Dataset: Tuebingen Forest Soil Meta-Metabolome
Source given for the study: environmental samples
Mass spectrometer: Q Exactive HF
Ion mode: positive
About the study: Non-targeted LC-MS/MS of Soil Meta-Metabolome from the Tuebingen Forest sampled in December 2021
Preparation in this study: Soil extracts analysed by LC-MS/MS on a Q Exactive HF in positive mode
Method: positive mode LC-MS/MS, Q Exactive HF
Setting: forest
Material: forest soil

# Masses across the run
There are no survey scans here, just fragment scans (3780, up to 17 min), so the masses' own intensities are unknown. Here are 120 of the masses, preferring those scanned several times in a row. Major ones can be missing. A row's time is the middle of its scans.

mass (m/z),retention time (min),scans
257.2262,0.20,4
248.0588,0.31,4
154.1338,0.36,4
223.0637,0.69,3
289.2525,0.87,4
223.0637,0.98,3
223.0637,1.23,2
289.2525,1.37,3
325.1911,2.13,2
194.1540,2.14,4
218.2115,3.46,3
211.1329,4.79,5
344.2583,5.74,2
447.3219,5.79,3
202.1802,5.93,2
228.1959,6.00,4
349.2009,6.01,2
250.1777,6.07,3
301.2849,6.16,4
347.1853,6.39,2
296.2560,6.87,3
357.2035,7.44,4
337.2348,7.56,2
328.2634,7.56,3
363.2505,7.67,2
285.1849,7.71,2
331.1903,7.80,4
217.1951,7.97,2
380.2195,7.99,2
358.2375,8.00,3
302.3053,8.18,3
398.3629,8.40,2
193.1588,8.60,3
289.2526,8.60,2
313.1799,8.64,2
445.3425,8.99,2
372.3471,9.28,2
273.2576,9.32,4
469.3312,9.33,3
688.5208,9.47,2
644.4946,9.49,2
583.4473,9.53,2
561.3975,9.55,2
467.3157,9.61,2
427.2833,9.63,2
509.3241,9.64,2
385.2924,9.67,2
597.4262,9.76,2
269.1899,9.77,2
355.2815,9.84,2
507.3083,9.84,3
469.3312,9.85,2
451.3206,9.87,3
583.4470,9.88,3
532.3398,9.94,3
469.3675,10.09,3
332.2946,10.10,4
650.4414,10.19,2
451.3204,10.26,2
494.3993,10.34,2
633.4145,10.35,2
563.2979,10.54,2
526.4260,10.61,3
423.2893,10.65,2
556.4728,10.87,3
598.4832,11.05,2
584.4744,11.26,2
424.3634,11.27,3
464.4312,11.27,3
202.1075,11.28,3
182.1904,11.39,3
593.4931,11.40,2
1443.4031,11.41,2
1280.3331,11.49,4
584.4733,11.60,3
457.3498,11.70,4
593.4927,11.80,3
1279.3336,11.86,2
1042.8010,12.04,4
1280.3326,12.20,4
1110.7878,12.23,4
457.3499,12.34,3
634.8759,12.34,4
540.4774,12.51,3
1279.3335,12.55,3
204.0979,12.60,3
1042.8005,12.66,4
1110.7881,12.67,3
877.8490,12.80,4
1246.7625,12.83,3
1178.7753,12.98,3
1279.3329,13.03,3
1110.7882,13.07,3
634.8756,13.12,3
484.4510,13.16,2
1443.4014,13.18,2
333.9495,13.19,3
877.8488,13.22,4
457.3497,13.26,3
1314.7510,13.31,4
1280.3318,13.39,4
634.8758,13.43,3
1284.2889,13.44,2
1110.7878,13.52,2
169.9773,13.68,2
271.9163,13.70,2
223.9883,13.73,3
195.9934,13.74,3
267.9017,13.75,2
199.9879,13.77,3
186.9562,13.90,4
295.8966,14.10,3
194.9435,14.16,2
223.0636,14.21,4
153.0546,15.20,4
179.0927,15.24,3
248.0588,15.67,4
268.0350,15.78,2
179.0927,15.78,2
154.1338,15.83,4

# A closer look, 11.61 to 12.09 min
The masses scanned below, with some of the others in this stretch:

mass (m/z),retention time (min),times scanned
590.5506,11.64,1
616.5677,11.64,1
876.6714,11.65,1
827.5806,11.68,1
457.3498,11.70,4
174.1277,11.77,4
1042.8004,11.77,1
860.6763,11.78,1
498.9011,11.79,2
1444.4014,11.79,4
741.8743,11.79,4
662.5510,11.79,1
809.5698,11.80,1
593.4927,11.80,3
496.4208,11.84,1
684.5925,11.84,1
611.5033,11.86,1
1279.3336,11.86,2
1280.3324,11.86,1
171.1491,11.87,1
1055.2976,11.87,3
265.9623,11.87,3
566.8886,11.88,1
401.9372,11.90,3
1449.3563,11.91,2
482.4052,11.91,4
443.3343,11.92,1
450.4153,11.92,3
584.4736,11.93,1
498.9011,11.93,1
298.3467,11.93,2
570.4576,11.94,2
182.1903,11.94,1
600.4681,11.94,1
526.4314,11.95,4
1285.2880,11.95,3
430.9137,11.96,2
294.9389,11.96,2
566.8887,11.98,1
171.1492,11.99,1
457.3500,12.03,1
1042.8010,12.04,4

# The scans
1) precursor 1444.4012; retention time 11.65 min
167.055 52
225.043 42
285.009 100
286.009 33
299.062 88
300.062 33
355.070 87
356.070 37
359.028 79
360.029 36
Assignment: Reads as siloxane background ion. Estimated probability 0.95.

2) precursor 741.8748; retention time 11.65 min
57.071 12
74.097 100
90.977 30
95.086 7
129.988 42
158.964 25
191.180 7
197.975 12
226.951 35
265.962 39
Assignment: By mass alone: 95.086 C7H11+. No formula scored well. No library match.

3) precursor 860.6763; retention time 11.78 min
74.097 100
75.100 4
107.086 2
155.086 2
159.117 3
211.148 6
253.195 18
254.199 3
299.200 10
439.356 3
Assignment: Ion formula probably C55H90NO6+. Estimated probability 0.75.
Assigned peaks: 211.148 C16H19+ | 253.195 C19H25+ | 299.200 C20H27O2+

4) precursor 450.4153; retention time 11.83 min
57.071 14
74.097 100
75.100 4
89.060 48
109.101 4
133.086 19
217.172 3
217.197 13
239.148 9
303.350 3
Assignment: Ion formula probably C25H56NO5+. Estimated probability 0.66.
Assigned peaks: 57.071 C4H9+

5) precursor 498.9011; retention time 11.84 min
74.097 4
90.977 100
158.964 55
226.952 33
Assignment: Reads as salt cluster ion. Estimated probability 0.96.

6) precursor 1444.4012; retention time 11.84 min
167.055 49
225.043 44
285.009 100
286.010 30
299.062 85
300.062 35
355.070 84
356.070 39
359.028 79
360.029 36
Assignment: Reads as siloxane background ion. Estimated probability 0.95.

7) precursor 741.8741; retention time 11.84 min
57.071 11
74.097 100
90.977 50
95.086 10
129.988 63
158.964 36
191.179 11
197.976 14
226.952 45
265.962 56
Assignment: By mass alone: 95.086 C7H11+. No formula scored well. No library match.

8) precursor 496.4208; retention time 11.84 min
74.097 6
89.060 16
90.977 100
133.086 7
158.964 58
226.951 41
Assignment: Ion formula probably C26H58NO7+. Some main peaks are unassigned, so the spectrum may be mixed.

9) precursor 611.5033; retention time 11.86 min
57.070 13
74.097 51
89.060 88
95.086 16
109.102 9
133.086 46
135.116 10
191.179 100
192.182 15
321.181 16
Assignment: Ion formula probably C40H67O4+. Estimated probability 0.57.
Assigned peaks: 57.070 C4H9+ | 95.086 C7H11+ | 109.102 C8H13+ | 135.116 C10H15+ | 191.179 C14H23+

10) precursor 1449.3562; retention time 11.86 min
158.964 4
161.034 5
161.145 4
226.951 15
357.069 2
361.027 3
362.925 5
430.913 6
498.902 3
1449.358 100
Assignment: No formula scored well. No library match.

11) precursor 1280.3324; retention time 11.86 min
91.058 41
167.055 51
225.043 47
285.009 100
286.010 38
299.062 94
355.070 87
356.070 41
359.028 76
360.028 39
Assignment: Reads as siloxane background ion. Estimated probability 0.95.

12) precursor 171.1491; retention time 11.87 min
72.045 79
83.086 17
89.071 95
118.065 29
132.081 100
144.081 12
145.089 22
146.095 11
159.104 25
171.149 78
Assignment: C9H19N2O+; most likely C9H18N2O as [M+H]+. No structure assigned.

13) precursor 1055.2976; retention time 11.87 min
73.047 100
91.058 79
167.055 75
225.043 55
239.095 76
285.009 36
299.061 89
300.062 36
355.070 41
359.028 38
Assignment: Reads as siloxane background ion. Estimated probability 0.95.

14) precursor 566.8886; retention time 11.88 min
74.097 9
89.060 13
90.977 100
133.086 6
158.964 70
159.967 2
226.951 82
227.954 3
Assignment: Reads as salt cluster ion. Estimated probability 0.80.

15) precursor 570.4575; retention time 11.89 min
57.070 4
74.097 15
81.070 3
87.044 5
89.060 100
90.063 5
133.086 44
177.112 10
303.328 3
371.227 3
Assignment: C29H64NO9+; most likely C29H60O9 as [M+NH4]+. No structure assigned. Estimated probability 0.71. Class: Organooxygen compounds.
Assigned peaks: 87.044 C4H7O2+ | 89.060 C4H9O2+ | 177.112 C8H17O4+
Ranked candidates for C29H60O9 [M+NH4]+: CCCCCCCCCCCCCOCCOCCOCCOCCOCCOCCOCCOCCO: 0.19 | something else: 0.81

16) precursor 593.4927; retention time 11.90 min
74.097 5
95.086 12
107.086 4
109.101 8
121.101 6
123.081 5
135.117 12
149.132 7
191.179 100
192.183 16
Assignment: Candidate ion formulas, none certain: C40H65O3+ 0.81. Assuming C40H65O3+: assigned ions: 191.179 C14H23+, 149.132 C11H17+, 135.117 C10H15+, 123.081 C8H11O+, 109.101 C8H13+, 95.086 C7H11+. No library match.

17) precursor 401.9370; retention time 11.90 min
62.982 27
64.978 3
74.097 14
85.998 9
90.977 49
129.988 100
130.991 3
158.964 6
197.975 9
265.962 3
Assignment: Reads as inorganic or metal-containing ion. Estimated probability 0.80.

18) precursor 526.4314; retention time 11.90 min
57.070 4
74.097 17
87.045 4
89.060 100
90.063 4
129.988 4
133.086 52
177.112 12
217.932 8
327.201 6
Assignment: Ion formula probably C27H60NO8+. Estimated probability 0.62. Class: Organooxygen compounds.
Ranked candidates for C27H56O8 [M+NH4]+: CCCCCCCCCCCCCOCCOCCOCCOCCOCCOCCOCCO: 0.24 | CC(C)CCCCCCCCCCOCCOCCOCCOCCOCCOCCOCCO: 0.03 | CCCCCCCCCCCC(C)OCCOCCOCCOCCOCCOCCOCCO (in silico): 0.03 | something else: 0.70

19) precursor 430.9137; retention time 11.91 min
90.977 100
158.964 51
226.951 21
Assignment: Reads as salt cluster ion. Estimated probability 0.84.

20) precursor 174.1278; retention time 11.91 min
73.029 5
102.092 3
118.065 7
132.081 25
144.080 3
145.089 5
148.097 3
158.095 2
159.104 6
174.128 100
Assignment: [M+H]+ of C12H15N, probably 2,2,4-Trimethyl-1,2-dihydroquinoline, CC1=CC(C)(C)Nc2ccccc21. Estimated probability 0.83. Class: Quinolines and derivatives.
Assigned peaks: 118.065 C8H8N+ (loss of C4H8) | 132.081 C9H10N+ (loss of C3H6) | 144.080 C10H10N+ (loss of C2H6) | 145.089 C10H11N+• | 159.104 C11H13N+• | 174.128 C12H16N+ (precursor)
Ranked candidates for C12H15N [M+H]+: 2,2,4-Trimethyl-1,2-dihydroquinoline, CC1=CC(C)(C)Nc2ccccc21: 0.83 | something else: 0.17

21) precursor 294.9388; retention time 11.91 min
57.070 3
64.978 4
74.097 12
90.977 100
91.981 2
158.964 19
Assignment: Reads as salt cluster ion. Estimated probability 0.80.

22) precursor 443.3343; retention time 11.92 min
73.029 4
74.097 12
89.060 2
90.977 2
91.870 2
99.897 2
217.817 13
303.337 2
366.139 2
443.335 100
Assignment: Ion formula C23H48NaO6+; adduct and structure open. This ion alone may not settle the call.

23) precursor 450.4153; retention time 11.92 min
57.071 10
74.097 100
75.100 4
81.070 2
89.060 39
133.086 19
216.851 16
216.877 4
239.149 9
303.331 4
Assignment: Ion formula probably C25H56NO5+. Estimated probability 0.66.
Assigned peaks: 57.071 C4H9+

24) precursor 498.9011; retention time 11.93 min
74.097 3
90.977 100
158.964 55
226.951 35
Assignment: Reads as salt cluster ion. Estimated probability 0.96.

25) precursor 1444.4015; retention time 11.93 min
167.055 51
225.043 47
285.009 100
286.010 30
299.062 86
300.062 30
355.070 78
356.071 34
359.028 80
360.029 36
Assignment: Reads as siloxane background ion. Estimated probability 0.95.

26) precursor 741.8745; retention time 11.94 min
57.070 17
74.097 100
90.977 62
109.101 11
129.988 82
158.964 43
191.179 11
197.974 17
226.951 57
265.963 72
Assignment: By mass alone: 109.101 C8H13+. No formula scored well. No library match.

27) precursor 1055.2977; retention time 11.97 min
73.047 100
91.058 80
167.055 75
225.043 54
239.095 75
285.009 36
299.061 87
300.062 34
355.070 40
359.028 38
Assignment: Reads as siloxane background ion. Estimated probability 0.95.

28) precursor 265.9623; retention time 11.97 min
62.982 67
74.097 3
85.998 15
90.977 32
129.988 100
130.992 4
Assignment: Reads as inorganic or metal-containing ion. Estimated probability 0.80.

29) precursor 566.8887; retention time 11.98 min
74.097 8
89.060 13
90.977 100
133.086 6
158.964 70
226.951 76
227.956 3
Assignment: Reads as salt cluster ion. Estimated probability 0.80.

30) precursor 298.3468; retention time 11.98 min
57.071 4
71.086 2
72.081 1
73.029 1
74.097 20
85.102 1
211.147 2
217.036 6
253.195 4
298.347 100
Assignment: Ion formula C20H44N+; adduct and structure open. Estimated probability 0.98. Class: Organonitrogen compounds. A better scan would help confirm this.
Assigned peaks: 57.071 C4H9+ | 71.086 C5H11+ | 72.081 C4H10N+ | 74.097 C4H12N+ | 85.102 C6H13+ | 298.347 C20H44N+ (precursor)

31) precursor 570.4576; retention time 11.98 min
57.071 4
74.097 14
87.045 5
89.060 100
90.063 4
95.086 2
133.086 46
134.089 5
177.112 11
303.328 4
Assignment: C29H64NO9+; most likely C29H60O9 as [M+NH4]+. No structure assigned. Estimated probability 0.71. Class: Organooxygen compounds.
Assigned peaks: 57.071 C4H9+ | 87.045 C4H7O2+ | 89.060 C4H9O2+ | 177.112 C8H17O4+
Ranked candidates for C29H60O9 [M+NH4]+: CCCCCCCCCCCCCOCCOCCOCCOCCOCCOCCOCCOCCO: 0.19 | something else: 0.81

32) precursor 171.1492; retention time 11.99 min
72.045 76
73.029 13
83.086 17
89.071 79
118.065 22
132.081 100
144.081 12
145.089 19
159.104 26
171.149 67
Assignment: C9H19N2O+; most likely C9H18N2O as [M+H]+. No structure assigned.

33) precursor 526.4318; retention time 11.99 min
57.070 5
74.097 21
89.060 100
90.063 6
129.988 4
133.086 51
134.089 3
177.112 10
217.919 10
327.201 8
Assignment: Ion formula probably C27H60NO8+. Estimated probability 0.62. Class: Organooxygen compounds.
Assigned peaks: 57.070 C4H9+

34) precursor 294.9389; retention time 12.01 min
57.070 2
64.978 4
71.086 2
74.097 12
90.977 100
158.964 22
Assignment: Reads as salt cluster ion. Estimated probability 0.80.

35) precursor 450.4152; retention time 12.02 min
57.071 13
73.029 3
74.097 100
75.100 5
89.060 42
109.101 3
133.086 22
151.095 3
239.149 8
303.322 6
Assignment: Ion formula probably C25H56NO5+. Estimated probability 0.66.
Assigned peaks: 57.071 C4H9+

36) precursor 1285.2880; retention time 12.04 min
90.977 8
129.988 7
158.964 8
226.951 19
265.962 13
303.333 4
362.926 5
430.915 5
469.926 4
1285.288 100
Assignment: No formula scored well. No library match.

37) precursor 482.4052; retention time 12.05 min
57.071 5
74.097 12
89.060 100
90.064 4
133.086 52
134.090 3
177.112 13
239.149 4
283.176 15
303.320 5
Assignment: C25H56NO7+; most likely C25H52O7 as [M+NH4]+. No structure assigned. Estimated probability 0.87. Class: Organooxygen compounds.
Assigned peaks: 57.071 C4H9+ | 239.149 C10H23O6+ | 283.176 C12H27O7+
Ranked candidates for C25H52O7 [M+NH4]+: CCCCCCCCCCCCCOCCOCCOCCOCCOCCOCCO: 0.15 | CCCCCCCCCCCC(C)OCCOCCOCCOCCOCCOCCO (in silico): 0.08 | something else: 0.77

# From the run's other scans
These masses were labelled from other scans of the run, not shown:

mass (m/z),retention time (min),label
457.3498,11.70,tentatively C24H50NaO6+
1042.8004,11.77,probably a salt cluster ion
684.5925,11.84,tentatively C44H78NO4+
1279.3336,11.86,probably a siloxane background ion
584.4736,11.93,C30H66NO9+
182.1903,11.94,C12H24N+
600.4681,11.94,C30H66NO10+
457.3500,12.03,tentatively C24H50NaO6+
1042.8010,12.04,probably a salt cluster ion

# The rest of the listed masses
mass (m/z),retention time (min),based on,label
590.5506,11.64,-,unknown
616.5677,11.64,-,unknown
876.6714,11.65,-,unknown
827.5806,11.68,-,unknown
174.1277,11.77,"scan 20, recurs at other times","likely 2,2,4-Trimethyl-1,2-dihydroquinoline, C12H15N [M+H]+, usually a lab contaminant (perhaps background, or a peak's tail)"
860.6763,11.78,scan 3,tentatively C55H90NO6+
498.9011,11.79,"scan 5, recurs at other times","probably a salt cluster ion (perhaps background, or a peak's tail)"
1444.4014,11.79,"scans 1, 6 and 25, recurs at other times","probably a siloxane background ion (perhaps background, or a peak's tail)"
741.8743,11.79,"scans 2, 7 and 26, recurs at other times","unknown (perhaps background, or a peak's tail)"
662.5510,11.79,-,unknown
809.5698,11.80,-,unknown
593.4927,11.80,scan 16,unknown
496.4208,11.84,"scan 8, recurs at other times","tentatively C26H58NO7+ (the spectrum may be mixed) (perhaps background, or a peak's tail)"
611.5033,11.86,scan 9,tentatively C40H67O4+
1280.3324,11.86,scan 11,probably a siloxane background ion
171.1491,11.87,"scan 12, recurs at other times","probably C9H18N2O [M+H]+ (perhaps background, or a peak's tail)"
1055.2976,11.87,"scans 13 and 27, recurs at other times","probably a siloxane background ion (perhaps background, or a peak's tail)"
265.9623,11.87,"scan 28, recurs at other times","probably an inorganic or metal-containing ion (perhaps background, or a peak's tail)"
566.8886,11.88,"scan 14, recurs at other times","probably a salt cluster ion (perhaps background, or a peak's tail)"
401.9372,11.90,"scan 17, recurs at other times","probably an inorganic or metal-containing ion (perhaps background, or a peak's tail)"
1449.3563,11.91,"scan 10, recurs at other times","unknown (perhaps background, or a peak's tail)"
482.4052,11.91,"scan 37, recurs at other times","probably C25H52O7 [M+NH4]+ (perhaps background, or a peak's tail)"
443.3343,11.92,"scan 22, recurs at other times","probably C23H48NaO6+ (perhaps background, or a peak's tail)"
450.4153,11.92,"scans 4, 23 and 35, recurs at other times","tentatively C25H56NO5+ (perhaps background, or a peak's tail)"
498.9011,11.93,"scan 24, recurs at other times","probably a salt cluster ion (perhaps background, or a peak's tail)"
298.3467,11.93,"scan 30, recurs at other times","probably C20H44N+ (perhaps background, or a peak's tail)"
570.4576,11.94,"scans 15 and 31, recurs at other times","probably C29H60O9 [M+NH4]+ (perhaps background, or a peak's tail)"
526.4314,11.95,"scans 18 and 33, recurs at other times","tentatively C27H60NO8+ (perhaps background, or a peak's tail)"
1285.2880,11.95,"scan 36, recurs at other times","unknown (perhaps background, or a peak's tail)"
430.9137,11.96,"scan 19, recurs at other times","probably a salt cluster ion (perhaps background, or a peak's tail)"
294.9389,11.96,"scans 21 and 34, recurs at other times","probably a salt cluster ion (perhaps background, or a peak's tail)"
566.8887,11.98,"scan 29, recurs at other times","probably a salt cluster ion (perhaps background, or a peak's tail)"
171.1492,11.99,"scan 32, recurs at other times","probably C9H18N2O [M+H]+ (perhaps background, or a peak's tail)"